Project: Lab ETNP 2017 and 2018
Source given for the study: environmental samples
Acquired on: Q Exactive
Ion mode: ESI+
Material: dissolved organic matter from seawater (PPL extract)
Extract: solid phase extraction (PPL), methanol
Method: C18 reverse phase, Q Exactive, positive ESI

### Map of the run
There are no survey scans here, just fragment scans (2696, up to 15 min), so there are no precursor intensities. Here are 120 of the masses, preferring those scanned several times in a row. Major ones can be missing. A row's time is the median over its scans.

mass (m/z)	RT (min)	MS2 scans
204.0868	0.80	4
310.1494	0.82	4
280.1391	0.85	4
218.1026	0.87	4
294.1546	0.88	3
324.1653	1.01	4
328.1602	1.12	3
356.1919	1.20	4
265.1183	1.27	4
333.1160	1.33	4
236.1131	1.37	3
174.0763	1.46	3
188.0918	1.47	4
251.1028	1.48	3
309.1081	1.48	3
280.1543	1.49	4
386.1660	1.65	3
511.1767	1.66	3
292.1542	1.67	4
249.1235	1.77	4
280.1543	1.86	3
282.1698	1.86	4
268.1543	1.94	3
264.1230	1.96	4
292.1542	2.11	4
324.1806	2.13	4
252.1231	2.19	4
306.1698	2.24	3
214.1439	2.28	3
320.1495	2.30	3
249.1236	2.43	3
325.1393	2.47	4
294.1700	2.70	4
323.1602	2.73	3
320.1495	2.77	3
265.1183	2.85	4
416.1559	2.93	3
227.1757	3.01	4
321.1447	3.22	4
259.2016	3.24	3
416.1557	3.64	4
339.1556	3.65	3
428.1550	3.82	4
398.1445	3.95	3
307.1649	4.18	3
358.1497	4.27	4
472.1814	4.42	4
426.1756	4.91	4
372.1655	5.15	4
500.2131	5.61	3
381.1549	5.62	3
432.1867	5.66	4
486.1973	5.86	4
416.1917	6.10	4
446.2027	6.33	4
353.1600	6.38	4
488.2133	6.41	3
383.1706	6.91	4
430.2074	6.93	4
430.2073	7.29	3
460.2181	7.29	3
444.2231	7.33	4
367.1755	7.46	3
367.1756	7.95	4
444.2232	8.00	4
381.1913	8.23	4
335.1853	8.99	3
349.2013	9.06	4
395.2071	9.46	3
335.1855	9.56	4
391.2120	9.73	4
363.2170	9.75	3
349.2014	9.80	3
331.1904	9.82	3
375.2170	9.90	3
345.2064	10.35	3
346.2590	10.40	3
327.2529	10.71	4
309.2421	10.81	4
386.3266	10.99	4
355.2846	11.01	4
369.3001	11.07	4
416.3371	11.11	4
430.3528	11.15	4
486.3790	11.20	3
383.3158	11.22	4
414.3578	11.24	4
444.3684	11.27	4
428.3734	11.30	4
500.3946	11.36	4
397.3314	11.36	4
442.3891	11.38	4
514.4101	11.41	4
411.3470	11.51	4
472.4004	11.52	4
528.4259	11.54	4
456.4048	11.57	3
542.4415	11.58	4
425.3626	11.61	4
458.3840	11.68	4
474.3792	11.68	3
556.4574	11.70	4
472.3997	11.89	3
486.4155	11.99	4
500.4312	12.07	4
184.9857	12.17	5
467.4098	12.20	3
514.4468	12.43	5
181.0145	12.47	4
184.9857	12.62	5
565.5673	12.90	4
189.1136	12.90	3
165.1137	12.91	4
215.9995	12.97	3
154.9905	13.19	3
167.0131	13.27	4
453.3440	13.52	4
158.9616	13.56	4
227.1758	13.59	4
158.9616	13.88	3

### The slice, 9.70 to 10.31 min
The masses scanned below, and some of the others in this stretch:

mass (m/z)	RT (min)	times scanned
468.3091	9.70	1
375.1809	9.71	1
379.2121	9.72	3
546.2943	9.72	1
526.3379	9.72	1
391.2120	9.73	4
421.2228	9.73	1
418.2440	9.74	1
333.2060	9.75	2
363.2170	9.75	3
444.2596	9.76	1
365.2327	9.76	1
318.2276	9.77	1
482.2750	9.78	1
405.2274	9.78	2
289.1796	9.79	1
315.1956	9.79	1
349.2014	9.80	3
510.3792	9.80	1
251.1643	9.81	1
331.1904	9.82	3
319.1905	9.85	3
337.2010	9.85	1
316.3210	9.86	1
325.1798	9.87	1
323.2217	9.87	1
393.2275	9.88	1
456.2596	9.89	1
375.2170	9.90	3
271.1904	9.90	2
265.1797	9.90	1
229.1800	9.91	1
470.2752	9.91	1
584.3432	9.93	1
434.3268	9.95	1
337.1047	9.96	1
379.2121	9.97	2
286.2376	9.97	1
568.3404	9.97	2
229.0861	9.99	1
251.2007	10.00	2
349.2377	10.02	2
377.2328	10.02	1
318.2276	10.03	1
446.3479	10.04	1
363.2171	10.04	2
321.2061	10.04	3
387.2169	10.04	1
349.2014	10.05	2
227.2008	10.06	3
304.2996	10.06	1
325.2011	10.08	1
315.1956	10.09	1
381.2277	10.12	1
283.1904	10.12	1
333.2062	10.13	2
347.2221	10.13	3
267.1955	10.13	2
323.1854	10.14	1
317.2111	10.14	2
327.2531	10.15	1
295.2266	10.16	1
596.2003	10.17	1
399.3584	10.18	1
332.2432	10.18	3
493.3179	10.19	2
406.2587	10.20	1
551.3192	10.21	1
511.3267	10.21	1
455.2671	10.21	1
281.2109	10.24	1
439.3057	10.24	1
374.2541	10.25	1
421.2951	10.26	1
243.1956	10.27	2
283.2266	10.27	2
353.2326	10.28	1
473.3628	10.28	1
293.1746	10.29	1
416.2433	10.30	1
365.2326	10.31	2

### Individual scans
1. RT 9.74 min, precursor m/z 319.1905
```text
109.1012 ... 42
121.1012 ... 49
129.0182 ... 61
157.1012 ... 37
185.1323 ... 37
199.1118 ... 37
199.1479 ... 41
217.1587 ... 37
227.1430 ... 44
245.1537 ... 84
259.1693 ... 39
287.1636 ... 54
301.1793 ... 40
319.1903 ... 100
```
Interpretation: Composition C19H27O4+; not identified further. (p = 1.00).
Peak assignments:
- 319.1903 = precursor
- 301.1793 = C19H25O3+ loss of H2O
- 287.1636 = C18H23O3+ loss of CH4O
- 259.1693 = C17H23O2+ loss of C2H4O2
- 245.1537 = C16H21O2+ loss of C3H6O2
- 227.1430 = C16H19O+ loss of C3H8O3
- 217.1587 = C15H21O+
- 199.1479 = C15H19+
- 199.1118 = C14H15O+
- 185.1323 = C14H17+
- 157.1012 = C12H13+
- 129.0182 = C5H5O4+
- 121.1012 = C9H13+
- 109.1012 = C8H13+

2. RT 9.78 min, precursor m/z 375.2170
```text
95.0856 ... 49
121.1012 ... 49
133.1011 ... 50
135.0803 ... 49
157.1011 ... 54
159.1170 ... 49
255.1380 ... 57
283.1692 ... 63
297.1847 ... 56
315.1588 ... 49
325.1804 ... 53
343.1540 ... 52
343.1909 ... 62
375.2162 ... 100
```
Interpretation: Composition C22H31O5+; not identified further. (p = 1.00).
Peak assignments:
- 375.2162 = precursor
- 343.1909 = C21H27O4+ loss of CH4O
- 325.1804 = C21H25O3+
- 315.1588 = C19H23O4+ loss of C3H8O
- 297.1847 = C20H25O2+ loss of C2H6O3
- 283.1692 = C19H23O2+ loss of C3H8O3
- 255.1380 = C17H19O2+
- 159.1170 = C12H15+
- 157.1011 = C12H13+
- 135.0803 = C9H11O+
- 133.1011 = C10H13+
- 121.1012 = C9H13+
- 95.0856 = C7H11+

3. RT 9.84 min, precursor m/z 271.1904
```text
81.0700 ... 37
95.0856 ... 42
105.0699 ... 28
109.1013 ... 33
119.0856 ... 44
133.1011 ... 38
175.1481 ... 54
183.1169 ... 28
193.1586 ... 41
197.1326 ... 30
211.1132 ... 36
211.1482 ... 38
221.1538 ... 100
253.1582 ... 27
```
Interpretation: C15H27O4+; most likely C15H26O4 as [M+H]+. No structure assigned. This scan alone may not settle the call. (p = 0.80).
Peak assignments:
- 221.1538 = C14H21O2+
- 193.1586 = C13H21O+ loss of C2H6O3
- 183.1169 = C14H15+
- 175.1481 = C13H19+
- 133.1011 = C10H13+
- 119.0856 = C9H11+
- 109.1013 = C8H13+
- 105.0699 = C8H9+
- 95.0856 = C7H11+
- 81.0700 = C6H9+

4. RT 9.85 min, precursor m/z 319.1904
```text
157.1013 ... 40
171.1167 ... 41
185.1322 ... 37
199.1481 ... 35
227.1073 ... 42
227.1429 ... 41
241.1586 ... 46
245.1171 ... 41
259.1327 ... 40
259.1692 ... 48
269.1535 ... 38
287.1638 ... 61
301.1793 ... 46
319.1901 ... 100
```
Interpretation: Composition C19H27O4+; not identified further. (p = 1.00).
Peak assignments:
- 319.1901 = precursor
- 301.1793 = C19H25O3+ loss of H2O
- 287.1638 = C18H23O3+ loss of CH4O
- 269.1535 = C18H21O2+
- 259.1692 = C17H23O2+ loss of C2H4O2
- 259.1327 = C16H19O3+ loss of C3H8O
- 245.1171 = C15H17O3+ loss of C4H10O
- 241.1586 = C17H21O+ loss of C2H6O3
- 227.1429 = C16H19O+ loss of C3H8O3
- 199.1481 = C15H19+
- 185.1322 = C14H17+
- 171.1167 = C13H15+
- 157.1013 = C12H13+

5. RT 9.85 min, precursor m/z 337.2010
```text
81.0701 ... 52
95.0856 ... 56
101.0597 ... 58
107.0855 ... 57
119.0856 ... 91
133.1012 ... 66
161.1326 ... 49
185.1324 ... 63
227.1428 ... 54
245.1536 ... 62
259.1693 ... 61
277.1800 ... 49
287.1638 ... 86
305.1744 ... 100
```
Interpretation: Composition C19H29O5+; not identified further. (p = 1.00).
Peak assignments:
- 305.1744 = C18H25O4+ loss of CH4O
- 287.1638 = C18H23O3+
- 277.1800 = C17H25O3+ loss of C2H4O2
- 259.1693 = C17H23O2+ loss of C2H6O3
- 245.1536 = C16H21O2+ loss of C3H8O3
- 227.1428 = C16H19O+
- 185.1324 = C14H17+
- 161.1326 = C12H17+
- 133.1012 = C10H13+
- 119.0856 = C9H11+
- 107.0855 = C8H11+
- 101.0597 = C5H9O2+
- 95.0856 = C7H11+
- 81.0701 = C6H9+

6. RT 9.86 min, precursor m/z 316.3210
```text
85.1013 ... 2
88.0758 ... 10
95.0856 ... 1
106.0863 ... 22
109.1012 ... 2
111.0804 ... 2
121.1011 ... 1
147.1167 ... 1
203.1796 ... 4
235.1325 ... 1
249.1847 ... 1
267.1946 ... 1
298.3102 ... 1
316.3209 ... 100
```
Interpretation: Composition C19H42NO2+; not identified further. (p = 1.00).
Peak assignments:
- 316.3209 = precursor
- 298.3102 = C19H40NO+ loss of H2O
- 121.1011 = C9H13+
- 111.0804 = C7H11O+
- 109.1012 = C8H13+
- 95.0856 = C7H11+
- 85.1013 = C6H13+

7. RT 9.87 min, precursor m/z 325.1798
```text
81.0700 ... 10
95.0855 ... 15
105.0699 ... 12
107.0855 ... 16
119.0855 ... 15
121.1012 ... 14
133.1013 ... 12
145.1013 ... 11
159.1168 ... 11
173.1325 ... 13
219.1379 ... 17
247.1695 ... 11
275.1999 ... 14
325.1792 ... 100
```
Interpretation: Composition C21H25O3+; not identified further. Possibly formed in the source. (p = 0.94).
Peak assignments:
- 325.1792 = precursor
- 219.1379 = C14H19O2+
- 173.1325 = C13H17+
- 159.1168 = C12H15+
- 145.1013 = C11H13+
- 133.1013 = C10H13+
- 121.1012 = C9H13+
- 119.0855 = C9H11+
- 107.0855 = C8H11+
- 105.0699 = C8H9+
- 95.0855 = C7H11+
- 81.0700 = C6H9+

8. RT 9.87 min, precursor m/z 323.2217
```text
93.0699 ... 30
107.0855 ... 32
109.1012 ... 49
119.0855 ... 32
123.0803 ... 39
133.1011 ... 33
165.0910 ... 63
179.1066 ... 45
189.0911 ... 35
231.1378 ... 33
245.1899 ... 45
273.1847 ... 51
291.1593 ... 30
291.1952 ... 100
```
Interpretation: Composition C19H31O4+; not identified further. (p = 1.00).
Peak assignments:
- 291.1952 = C18H27O3+ loss of CH4O
- 273.1847 = C18H25O2+
- 245.1899 = C17H25O+ loss of C2H6O3
- 179.1066 = C11H15O2+
- 165.0910 = C10H13O2+
- 133.1011 = C10H13+
- 123.0803 = C8H11O+
- 119.0855 = C9H11+
- 109.1012 = C8H13+
- 107.0855 = C8H11+
- 93.0699 = C7H9+

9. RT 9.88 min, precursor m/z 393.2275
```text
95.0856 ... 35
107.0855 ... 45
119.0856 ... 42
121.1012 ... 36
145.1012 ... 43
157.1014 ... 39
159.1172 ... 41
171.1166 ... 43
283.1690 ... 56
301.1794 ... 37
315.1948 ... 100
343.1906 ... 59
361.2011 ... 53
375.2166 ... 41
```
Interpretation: Composition C22H33O6+; not identified further. (p = 1.00).
Peak assignments:
- 375.2166 = C22H31O5+ loss of H2O
- 361.2011 = C21H29O5+ loss of CH4O
- 343.1906 = C21H27O4+
- 315.1948 = C20H27O3+ loss of C2H6O3
- 301.1794 = C19H25O3+ loss of C3H8O3
- 283.1690 = C19H23O2+
- 171.1166 = C13H15+
- 159.1172 = C12H15+
- 157.1014 = C12H13+
- 145.1012 = C11H13+
- 121.1012 = C9H13+
- 119.0856 = C9H11+
- 107.0855 = C8H11+
- 95.0856 = C7H11+

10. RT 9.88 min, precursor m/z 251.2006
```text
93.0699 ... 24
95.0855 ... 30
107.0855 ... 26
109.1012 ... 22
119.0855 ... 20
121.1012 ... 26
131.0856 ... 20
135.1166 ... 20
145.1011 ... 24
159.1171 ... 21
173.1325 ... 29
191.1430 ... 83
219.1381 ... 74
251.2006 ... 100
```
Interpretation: Composition C16H27O2+; not identified further. (p = 0.99).
Peak assignments:
- 251.2006 = precursor
- 191.1430 = C13H19O+ loss of C3H8O
- 173.1325 = C13H17+
- 135.1166 = C10H15+
- 131.0856 = C10H11+
- 121.1012 = C9H13+
- 119.0855 = C9H11+
- 109.1012 = C8H13+
- 107.0855 = C8H11+
- 95.0855 = C7H11+
- 93.0699 = C7H9+

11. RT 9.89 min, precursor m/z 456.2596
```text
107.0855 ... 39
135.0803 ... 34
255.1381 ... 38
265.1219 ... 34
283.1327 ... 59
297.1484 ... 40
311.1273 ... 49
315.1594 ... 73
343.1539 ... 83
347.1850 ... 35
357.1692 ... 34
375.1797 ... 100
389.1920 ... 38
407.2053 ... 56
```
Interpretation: C23H38NO8+; most likely C23H34O8 as [M+NH4]+. No structure assigned. (p = 0.95).
Peak assignments:
- 407.2053 = C22H31O7+
- 375.1797 = C21H27O6+
- 357.1692 = C21H25O5+
- 347.1850 = C20H27O5+
- 343.1539 = C20H23O5+
- 135.0803 = C9H11O+
- 107.0855 = C8H11+

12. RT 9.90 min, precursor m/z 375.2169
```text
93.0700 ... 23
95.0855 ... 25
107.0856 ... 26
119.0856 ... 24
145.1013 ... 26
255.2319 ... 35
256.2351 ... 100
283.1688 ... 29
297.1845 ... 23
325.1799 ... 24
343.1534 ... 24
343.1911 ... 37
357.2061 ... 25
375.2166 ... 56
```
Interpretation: Composition C22H31O5+; not identified further. (p = 1.00).
Peak assignments:
- 375.2166 = precursor
- 357.2061 = C22H29O4+ loss of H2O
- 343.1911 = C21H27O4+ loss of CH4O
- 325.1799 = C21H25O3+
- 297.1845 = C20H25O2+ loss of C2H6O3
- 283.1688 = C19H23O2+ loss of C3H8O3
- 145.1013 = C11H13+
- 119.0856 = C9H11+
- 107.0856 = C8H11+
- 95.0855 = C7H11+
- 93.0700 = C7H9+

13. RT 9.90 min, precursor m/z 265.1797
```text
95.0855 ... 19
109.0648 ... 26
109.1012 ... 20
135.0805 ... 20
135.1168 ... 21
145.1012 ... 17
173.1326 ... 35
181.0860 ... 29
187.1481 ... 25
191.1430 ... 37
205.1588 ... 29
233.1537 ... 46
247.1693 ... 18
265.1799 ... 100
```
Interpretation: C16H25O3+; most likely C16H24O3 as [M+H]+. No structure assigned. (p = 0.86).
Peak assignments:
- 265.1799 = precursor
- 247.1693 = C16H23O2+ loss of H2O
- 233.1537 = C15H21O2+ loss of CH4O
- 205.1588 = C14H21O+ loss of C2H4O2
- 191.1430 = C13H19O+ loss of C3H6O2
- 187.1481 = C14H19+ loss of C2H6O3
- 181.0860 = C10H13O3+ loss of C6H12
- 173.1326 = C13H17+ loss of C3H8O3
- 145.1012 = C11H13+
- 135.1168 = C10H15+
- 135.0805 = C9H11O+
- 109.1012 = C8H13+
- 109.0648 = C7H9O+
- 95.0855 = C7H11+

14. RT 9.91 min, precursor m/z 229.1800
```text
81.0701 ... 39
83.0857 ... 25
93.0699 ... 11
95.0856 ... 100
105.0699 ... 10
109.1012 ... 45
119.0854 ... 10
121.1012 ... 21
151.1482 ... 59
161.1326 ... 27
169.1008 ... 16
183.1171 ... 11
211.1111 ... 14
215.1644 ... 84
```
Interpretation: C13H25O3+; most likely C13H24O3 as [M+H]+. No structure assigned. (p = 0.96). Class: Fatty Acyls.
Peak assignments:
- 215.1644 = C12H23O3+ loss of CH2
- 161.1326 = C12H17+
- 151.1482 = C11H19+ loss of C2H6O3
- 121.1012 = C9H13+
- 119.0854 = C9H11+
- 109.1012 = C8H13+
- 105.0699 = C8H9+
- 95.0856 = C7H11+
- 93.0699 = C7H9+
- 83.0857 = C6H11+
- 81.0701 = C6H9+

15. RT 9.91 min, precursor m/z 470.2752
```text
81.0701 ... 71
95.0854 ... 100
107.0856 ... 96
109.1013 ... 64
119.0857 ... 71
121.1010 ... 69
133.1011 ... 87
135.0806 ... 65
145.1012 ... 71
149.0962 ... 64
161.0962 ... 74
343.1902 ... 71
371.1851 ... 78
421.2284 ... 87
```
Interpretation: C24H40NO8+; most likely C24H36O8 as [M+NH4]+. No structure assigned. (p = 0.97).
Peak assignments:
- 371.1851 = C22H27O5+
- 343.1902 = C21H27O4+
- 161.0962 = C11H13O+
- 149.0962 = C10H13O+
- 145.1012 = C11H13+
- 135.0806 = C9H11O+
- 133.1011 = C10H13+
- 121.1010 = C9H13+
- 119.0857 = C9H11+
- 109.1013 = C8H13+
- 107.0856 = C8H11+
- 95.0854 = C7H11+
- 81.0701 = C6H9+

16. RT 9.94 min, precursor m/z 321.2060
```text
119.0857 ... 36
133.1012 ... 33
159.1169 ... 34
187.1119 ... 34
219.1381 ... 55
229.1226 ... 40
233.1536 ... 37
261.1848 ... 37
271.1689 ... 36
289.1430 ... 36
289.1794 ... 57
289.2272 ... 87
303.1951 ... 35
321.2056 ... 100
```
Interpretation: Composition C19H29O4+; not identified further. (p = 0.99).
Peak assignments:
- 321.2056 = precursor
- 303.1951 = C19H27O3+ loss of H2O
- 289.1794 = C18H25O3+ loss of CH4O
- 271.1689 = C18H23O2+
- 261.1848 = C17H25O2+ loss of C2H4O2
- 233.1536 = C15H21O2+ loss of C4H8O2
- 219.1381 = C14H19O2+
- 187.1119 = C13H15O+
- 159.1169 = C12H15+
- 133.1012 = C10H13+
- 119.0857 = C9H11+

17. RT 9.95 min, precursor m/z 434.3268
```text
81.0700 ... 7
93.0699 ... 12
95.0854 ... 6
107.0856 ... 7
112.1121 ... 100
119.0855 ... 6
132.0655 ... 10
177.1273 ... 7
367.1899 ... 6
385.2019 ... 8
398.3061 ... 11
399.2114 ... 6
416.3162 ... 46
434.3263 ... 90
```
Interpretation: Composition C26H44NO4+; not identified further. This scan alone may not settle the call. (p = 0.94).
Peak assignments:
- 434.3263 = precursor
- 416.3162 = C26H42NO3+ loss of H2O
- 398.3061 = C26H40NO2+ loss of 2 H2O
- 177.1273 = C12H17O+
- 132.0655 = C5H10NO3+
- 119.0855 = C9H11+
- 112.1121 = C7H14N+
- 107.0856 = C8H11+
- 95.0854 = C7H11+
- 93.0699 = C7H9+
- 81.0700 = C6H9+

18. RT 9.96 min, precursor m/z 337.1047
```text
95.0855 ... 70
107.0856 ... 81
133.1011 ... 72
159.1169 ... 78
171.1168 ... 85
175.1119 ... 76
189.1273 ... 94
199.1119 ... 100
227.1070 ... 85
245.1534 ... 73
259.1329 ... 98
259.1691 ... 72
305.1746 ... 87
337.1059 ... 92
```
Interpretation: Tentative composition C15H22KO6+. (p = 0.52).
Peak assignments:
- 337.1059 = precursor
- 227.1070 = C15H15O2+
- 199.1119 = C14H15O+
- 189.1273 = C13H17O+
- 175.1119 = C12H15O+
- 171.1168 = C13H15+
- 159.1169 = C12H15+
- 133.1011 = C10H13+
- 107.0856 = C8H11+
- 95.0855 = C7H11+

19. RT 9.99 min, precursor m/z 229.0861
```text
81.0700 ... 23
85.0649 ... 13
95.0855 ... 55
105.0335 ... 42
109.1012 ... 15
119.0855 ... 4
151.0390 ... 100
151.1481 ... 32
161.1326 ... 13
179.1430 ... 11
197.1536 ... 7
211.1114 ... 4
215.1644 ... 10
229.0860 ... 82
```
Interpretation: C14H13O3+; most likely C14H12O3 as [M+H]+. No structure assigned. (p = 0.99). Class: Benzene and substituted derivatives.
Peak assignments:
- 229.0860 = precursor
- 151.0390 = C8H7O3+ loss of C6H6
- 105.0335 = C7H5O+
- 81.0700 = C6H9+

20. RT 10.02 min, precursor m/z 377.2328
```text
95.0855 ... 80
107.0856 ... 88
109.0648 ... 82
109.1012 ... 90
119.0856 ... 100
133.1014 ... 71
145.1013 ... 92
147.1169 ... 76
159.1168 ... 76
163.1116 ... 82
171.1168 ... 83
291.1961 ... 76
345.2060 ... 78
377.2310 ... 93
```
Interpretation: Composition C22H33O5+; not identified further. (p = 0.99).
Peak assignments:
- 377.2310 = precursor
- 345.2060 = C21H29O4+ loss of CH4O
- 291.1961 = C18H27O3+ loss of C4H6O2
- 171.1168 = C13H15+
- 163.1116 = C11H15O+
- 159.1168 = C12H15+
- 147.1169 = C11H15+
- 145.1013 = C11H13+
- 133.1014 = C10H13+
- 119.0856 = C9H11+
- 109.1012 = C8H13+
- 109.0648 = C7H9O+
- 107.0856 = C8H11+
- 95.0855 = C7H11+

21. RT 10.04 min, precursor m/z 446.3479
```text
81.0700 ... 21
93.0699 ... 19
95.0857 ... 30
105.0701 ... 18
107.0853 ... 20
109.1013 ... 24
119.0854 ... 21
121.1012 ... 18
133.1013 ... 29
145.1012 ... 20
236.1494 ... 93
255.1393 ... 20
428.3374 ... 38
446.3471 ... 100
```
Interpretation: [M+H]+ of LDGTS 14:0, C24H47NO6 (rule-based lipid annotation).
Peak assignments:
- 446.3471 = precursor
- 428.3374 = C24H46NO5+ loss of H2O
- 236.1494 = C10H22NO5+
- 145.1012 = C11H13+
- 133.1013 = C10H13+
- 121.1012 = C9H13+
- 119.0854 = C9H11+
- 109.1013 = C8H13+
- 107.0853 = C8H11+
- 105.0701 = C8H9+
- 95.0857 = C7H11+
- 93.0699 = C7H9+
- 81.0700 = C6H9+

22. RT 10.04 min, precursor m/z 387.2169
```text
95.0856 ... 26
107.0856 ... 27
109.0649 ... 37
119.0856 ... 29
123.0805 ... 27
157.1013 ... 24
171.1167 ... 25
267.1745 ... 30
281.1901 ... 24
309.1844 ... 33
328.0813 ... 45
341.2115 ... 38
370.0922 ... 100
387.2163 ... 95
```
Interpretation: Tentative composition C23H31O5+. (p = 0.82).
Peak assignments:
- 387.2163 = precursor
- 341.2115 = C22H29O3+ loss of CH2O2
- 309.1844 = C21H25O2+ loss of C2H6O3
- 281.1901 = C20H25O+
- 267.1745 = C19H23O+
- 171.1167 = C13H15+
- 157.1013 = C12H13+
- 123.0805 = C8H11O+
- 119.0856 = C9H11+
- 109.0649 = C7H9O+
- 107.0856 = C8H11+
- 95.0856 = C7H11+

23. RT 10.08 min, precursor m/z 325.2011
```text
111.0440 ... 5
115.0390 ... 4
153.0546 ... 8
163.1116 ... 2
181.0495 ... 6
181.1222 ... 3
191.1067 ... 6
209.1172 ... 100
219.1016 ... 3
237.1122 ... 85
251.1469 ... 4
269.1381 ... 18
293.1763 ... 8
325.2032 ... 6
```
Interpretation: C18H29O5+; most likely C18H28O5 as [M+H]+. No structure assigned. (p = 0.83).
Peak assignments:
- 325.2032 = precursor
- 269.1381 = C14H21O5+ loss of C4H8
- 237.1122 = C13H17O4+ loss of C5H12O
- 209.1172 = C12H17O3+
- 191.1067 = C12H15O2+
- 181.0495 = C9H9O4+
- 153.0546 = C8H9O3+
- 111.0440 = C6H7O2+

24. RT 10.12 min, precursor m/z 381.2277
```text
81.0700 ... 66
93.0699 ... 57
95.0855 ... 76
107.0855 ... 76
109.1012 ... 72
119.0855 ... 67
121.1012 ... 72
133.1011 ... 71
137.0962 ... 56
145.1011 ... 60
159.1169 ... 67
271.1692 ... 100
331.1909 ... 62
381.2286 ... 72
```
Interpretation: C21H33O6+; most likely C21H32O6 as [M+H]+. No structure assigned. (p = 0.85).
Peak assignments:
- 381.2286 = precursor
- 331.1909 = C20H27O4+
- 271.1692 = C18H23O2+
- 159.1169 = C12H15+
- 145.1011 = C11H13+
- 137.0962 = C9H13O+
- 133.1011 = C10H13+
- 121.1012 = C9H13+
- 119.0855 = C9H11+
- 109.1012 = C8H13+
- 107.0855 = C8H11+
- 95.0855 = C7H11+
- 93.0699 = C7H9+
- 81.0700 = C6H9+

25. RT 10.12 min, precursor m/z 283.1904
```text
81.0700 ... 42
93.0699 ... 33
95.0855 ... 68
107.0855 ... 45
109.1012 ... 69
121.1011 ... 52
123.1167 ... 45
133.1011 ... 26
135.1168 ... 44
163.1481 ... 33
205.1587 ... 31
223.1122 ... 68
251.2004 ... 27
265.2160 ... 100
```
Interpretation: C16H27O4+; most likely C16H26O4 as [M+H]+. No structure assigned. (p = 0.79).
Peak assignments:
- 205.1587 = C14H21O+ loss of C2H6O3
- 163.1481 = C12H19+
- 135.1168 = C10H15+
- 133.1011 = C10H13+
- 123.1167 = C9H15+
- 121.1011 = C9H13+
- 109.1012 = C8H13+
- 107.0855 = C8H11+
- 95.0855 = C7H11+
- 93.0699 = C7H9+
- 81.0700 = C6H9+

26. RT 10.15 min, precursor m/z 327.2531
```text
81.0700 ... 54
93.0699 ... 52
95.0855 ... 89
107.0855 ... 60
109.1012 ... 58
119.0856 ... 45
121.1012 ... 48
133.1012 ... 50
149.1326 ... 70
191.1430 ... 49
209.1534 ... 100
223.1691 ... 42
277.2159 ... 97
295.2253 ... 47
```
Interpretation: C19H35O4+; most likely C19H34O4 as [M+H]+. No structure assigned. (p = 0.85).
Peak assignments:
- 277.2159 = C18H29O2+
- 223.1691 = C14H23O2+
- 209.1534 = C13H21O2+
- 149.1326 = C11H17+
- 133.1012 = C10H13+
- 121.1012 = C9H13+
- 119.0856 = C9H11+
- 109.1012 = C8H13+
- 107.0855 = C8H11+
- 95.0855 = C7H11+
- 93.0699 = C7H9+
- 81.0700 = C6H9+

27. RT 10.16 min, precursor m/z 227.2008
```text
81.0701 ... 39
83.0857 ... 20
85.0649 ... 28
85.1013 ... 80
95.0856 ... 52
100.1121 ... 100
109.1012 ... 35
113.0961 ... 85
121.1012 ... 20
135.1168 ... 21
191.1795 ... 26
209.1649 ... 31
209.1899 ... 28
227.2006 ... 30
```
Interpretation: C14H27O2+; most likely C14H26O2 as [M+H]+. No structure assigned. (p = 0.85).
Peak assignments:
- 227.2006 = precursor
- 209.1899 = C14H25O+ loss of H2O
- 191.1795 = C14H23+ loss of 2 H2O
- 121.1012 = C9H13+
- 113.0961 = C7H13O+
- 109.1012 = C8H13+
- 95.0856 = C7H11+
- 85.1013 = C6H13+
- 85.0649 = C5H9O+
- 83.0857 = C6H11+
- 81.0701 = C6H9+

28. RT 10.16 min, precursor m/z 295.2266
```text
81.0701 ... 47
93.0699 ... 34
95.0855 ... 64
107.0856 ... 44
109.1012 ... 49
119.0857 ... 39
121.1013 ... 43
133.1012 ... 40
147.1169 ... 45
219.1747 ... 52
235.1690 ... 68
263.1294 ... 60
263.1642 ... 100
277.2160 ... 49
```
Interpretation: Composition C18H31O3+; not identified further. (p = 1.00).
Peak assignments:
- 277.2160 = C18H29O2+ loss of H2O
- 235.1690 = C15H23O2+ loss of C3H8O
- 219.1747 = C15H23O+ loss of C3H8O2
- 147.1169 = C11H15+
- 133.1012 = C10H13+
- 121.1013 = C9H13+
- 119.0857 = C9H11+
- 109.1012 = C8H13+
- 107.0856 = C8H11+
- 95.0855 = C7H11+
- 93.0699 = C7H9+
- 81.0701 = C6H9+

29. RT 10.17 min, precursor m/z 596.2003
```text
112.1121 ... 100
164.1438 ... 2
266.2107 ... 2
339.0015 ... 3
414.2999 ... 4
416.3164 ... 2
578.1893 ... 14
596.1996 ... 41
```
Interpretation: Precursor loses H2O to 578.1893. By mass alone: 112.1121 C7H14N+. No formula scored well. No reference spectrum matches.

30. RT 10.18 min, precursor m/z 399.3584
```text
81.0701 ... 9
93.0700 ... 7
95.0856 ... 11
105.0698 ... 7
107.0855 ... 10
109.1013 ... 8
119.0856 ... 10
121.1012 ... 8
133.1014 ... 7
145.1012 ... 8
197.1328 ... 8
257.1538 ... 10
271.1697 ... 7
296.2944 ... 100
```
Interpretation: Likely pendecamaine, CCCCCCCCCCCCCCCC(=O)NCCC[N+](C)(C)CC(=O)[O-] or a close isomer (C23H46N2O3, [M+H]+). (p = 0.83).
Peak assignments:
- 296.2944 = C19H38NO+
- 197.1328 = C15H17+
- 145.1012 = C11H13+
- 133.1014 = C10H13+
- 121.1012 = C9H13+
- 119.0856 = C9H11+
- 109.1013 = C8H13+
- 107.0855 = C8H11+
- 105.0698 = C8H9+
- 95.0856 = C7H11+
- 93.0700 = C7H9+
- 81.0701 = C6H9+

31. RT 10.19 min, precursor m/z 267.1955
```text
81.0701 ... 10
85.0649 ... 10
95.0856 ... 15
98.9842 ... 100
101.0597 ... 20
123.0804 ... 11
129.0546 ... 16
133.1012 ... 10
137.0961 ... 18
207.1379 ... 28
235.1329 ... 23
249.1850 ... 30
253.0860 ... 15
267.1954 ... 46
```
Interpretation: Composition C16H27O3+; not identified further. (p = 0.91).
Peak assignments:
- 267.1954 = precursor
- 249.1850 = C16H25O2+ loss of H2O
- 207.1379 = C13H19O2+ loss of C3H8O
- 137.0961 = C9H13O+
- 133.1012 = C10H13+
- 129.0546 = C6H9O3+
- 123.0804 = C8H11O+
- 101.0597 = C5H9O2+
- 95.0856 = C7H11+
- 85.0649 = C5H9O+
- 81.0701 = C6H9+

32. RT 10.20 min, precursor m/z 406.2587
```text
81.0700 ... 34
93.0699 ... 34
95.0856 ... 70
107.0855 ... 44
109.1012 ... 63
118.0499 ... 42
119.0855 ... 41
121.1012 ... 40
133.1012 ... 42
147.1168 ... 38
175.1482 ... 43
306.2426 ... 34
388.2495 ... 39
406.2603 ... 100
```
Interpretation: Composition C23H36NO5+; not identified further. (p = 1.00).
Peak assignments:
- 406.2603 = precursor
- 388.2495 = C23H34NO4+ loss of H2O
- 306.2426 = C19H32NO2+
- 175.1482 = C13H19+
- 147.1168 = C11H15+
- 133.1012 = C10H13+
- 121.1012 = C9H13+
- 119.0855 = C9H11+
- 118.0499 = C4H8NO3+
- 109.1012 = C8H13+
- 107.0855 = C8H11+
- 95.0856 = C7H11+
- 93.0699 = C7H9+
- 81.0700 = C6H9+

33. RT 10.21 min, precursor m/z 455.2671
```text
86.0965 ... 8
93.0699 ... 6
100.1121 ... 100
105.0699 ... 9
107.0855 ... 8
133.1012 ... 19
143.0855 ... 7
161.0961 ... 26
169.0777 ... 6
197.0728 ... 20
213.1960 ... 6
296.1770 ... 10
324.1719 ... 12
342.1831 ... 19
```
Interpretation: By mass alone: 143.0855 C11H11+, 133.1012 C10H13+, 107.0855 C8H11+, 105.0699 C8H9+, 100.1121 C6H14N+, 93.0699 C7H9+, 86.0965 C5H12N+. No formula scored well. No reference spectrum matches.

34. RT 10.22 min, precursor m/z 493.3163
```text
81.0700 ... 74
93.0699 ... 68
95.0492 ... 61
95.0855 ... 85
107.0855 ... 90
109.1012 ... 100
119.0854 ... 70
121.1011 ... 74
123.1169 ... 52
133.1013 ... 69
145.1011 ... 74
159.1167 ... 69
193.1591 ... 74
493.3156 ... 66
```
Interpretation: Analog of Ergosta-7,24(28)-dien-6-one, 2,3,14,20,22-pentahydroxy-, (2beta,3beta,5beta,22R)- (C=C(CC(O)C(C)(O)C1CCC2(O)C3=CC(=O)C4CC(O)C(O)CC4(C)C3CCC12C)C(C)C); mass difference +15.9949, +O. That gives C28H44O7 ([M+H]+). The formula is firmer than the structure.
Peak assignments:
- 493.3156 = precursor
- 159.1167 = C12H15+
- 145.1011 = C11H13+
- 133.1013 = C10H13+
- 121.1011 = C9H13+
- 119.0854 = C9H11+
- 109.1012 = C8H13+
- 107.0855 = C8H11+
- 95.0855 = C7H11+
- 95.0492 = C6H7O+
- 93.0699 = C7H9+
- 81.0700 = C6H9+

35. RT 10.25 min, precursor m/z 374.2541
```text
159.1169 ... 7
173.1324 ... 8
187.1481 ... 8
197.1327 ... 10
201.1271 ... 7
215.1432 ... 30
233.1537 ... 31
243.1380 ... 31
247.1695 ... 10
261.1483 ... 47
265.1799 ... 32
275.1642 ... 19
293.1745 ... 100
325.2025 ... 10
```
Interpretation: C19H36NO6+; most likely C19H32O6 as [M+NH4]+. No structure assigned. (p = 0.99).
Peak assignments:
- 293.1745 = C17H25O4+
- 275.1642 = C17H23O3+
- 265.1799 = C16H25O3+
- 261.1483 = C16H21O3+
- 247.1695 = C16H23O2+
- 243.1380 = C16H19O2+
- 201.1271 = C14H17O+
- 197.1327 = C15H17+
- 187.1481 = C14H19+
- 173.1324 = C13H17+
- 159.1169 = C12H15+

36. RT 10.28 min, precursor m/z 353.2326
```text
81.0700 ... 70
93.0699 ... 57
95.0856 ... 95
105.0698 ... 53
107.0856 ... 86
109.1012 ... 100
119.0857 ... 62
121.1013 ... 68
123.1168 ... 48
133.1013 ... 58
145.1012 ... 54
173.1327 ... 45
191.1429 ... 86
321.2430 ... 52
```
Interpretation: Composition C20H33O5+; not identified further. (p = 0.99).
Peak assignments:
- 191.1429 = C13H19O+
- 173.1327 = C13H17+
- 145.1012 = C11H13+
- 133.1013 = C10H13+
- 123.1168 = C9H15+
- 121.1013 = C9H13+
- 119.0857 = C9H11+
- 109.1012 = C8H13+
- 107.0856 = C8H11+
- 105.0698 = C8H9+
- 95.0856 = C7H11+
- 93.0699 = C7H9+
- 81.0700 = C6H9+

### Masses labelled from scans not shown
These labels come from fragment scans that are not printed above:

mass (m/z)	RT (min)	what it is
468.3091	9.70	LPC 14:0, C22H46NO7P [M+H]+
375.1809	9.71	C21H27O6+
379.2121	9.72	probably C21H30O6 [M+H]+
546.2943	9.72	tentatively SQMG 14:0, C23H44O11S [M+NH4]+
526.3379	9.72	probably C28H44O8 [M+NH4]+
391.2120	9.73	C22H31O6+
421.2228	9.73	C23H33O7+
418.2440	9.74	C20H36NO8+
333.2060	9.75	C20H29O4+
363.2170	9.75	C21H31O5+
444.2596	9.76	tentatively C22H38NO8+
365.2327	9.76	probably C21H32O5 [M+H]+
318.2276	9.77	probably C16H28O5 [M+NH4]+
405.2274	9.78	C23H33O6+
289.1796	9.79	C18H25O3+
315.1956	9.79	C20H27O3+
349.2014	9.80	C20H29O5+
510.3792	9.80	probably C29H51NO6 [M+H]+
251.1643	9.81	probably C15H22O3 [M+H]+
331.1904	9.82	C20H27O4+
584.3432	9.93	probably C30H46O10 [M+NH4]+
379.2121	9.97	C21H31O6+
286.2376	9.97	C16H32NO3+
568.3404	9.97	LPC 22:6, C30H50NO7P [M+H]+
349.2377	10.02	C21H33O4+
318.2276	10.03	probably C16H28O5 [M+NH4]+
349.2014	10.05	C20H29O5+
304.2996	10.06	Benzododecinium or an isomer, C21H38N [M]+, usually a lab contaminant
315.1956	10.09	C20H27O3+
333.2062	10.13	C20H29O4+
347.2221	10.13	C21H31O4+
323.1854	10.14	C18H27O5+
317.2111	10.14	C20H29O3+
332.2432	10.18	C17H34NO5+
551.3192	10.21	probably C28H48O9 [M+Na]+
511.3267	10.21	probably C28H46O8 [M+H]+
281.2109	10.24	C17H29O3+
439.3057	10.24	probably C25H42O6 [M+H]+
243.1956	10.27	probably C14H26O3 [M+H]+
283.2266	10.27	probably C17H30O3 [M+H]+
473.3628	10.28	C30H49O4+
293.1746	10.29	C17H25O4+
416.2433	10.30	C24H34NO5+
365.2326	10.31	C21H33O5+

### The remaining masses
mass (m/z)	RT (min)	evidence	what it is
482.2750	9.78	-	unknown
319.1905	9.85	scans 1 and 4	C19H27O4+
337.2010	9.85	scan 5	C19H29O5+
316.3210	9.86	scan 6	C19H42NO2+
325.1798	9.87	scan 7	probably C21H25O3+
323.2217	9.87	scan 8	C19H31O4+
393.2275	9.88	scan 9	C22H33O6+
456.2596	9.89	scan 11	probably C23H34O8 [M+NH4]+
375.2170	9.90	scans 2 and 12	C22H31O5+
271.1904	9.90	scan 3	probably C15H26O4 [M+H]+
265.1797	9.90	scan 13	probably C16H24O3 [M+H]+
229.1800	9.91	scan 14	probably C13H24O3 [M+H]+
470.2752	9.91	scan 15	probably C24H36O8 [M+NH4]+
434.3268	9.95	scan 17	probably C26H44NO4+
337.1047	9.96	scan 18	tentatively C15H22KO6+
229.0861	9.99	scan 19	probably C14H12O3 [M+H]+
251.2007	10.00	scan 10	C16H27O2+
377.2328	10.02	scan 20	C22H33O5+
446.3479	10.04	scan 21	LDGTS 14:0, C24H47NO6 [M+H]+
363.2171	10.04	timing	probably [M+H-H2O]+ of the molecule that gives 381.2277 (C21H32O6)
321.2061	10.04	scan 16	C19H29O4+
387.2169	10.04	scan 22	tentatively C23H31O5+
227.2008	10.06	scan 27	probably C14H26O2 [M+H]+
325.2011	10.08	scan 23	probably C18H28O5 [M+H]+
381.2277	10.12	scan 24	probably C21H32O6 [M+H]+
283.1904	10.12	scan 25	probably C16H26O4 [M+H]+
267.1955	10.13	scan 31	C16H27O3+
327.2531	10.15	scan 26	probably C19H34O4 [M+H]+
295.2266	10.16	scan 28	C18H31O3+
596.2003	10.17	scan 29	unknown
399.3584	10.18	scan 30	likely pendecamaine or an isomer, C23H46N2O3 [M+H]+, usually a lab contaminant
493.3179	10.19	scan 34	probably C28H44O7 [M+H]+
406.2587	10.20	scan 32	C23H36NO5+
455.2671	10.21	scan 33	unknown
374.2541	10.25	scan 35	probably C19H32O6 [M+NH4]+
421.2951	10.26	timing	probably [M+H-H2O]+ of the molecule that gives 439.3057 (C25H42O6)
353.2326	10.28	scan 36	C20H33O5+

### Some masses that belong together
- At 10.12 min, 2 masses probably come from one molecule, C21H32O6: 381.2277 [M+H]+ and 363.2171 [M+H-H2O]+.
- At 10.24 min, 2 masses probably come from one molecule, C25H42O6: 439.3057 [M+H]+ and 421.2951 [M+H-H2O]+.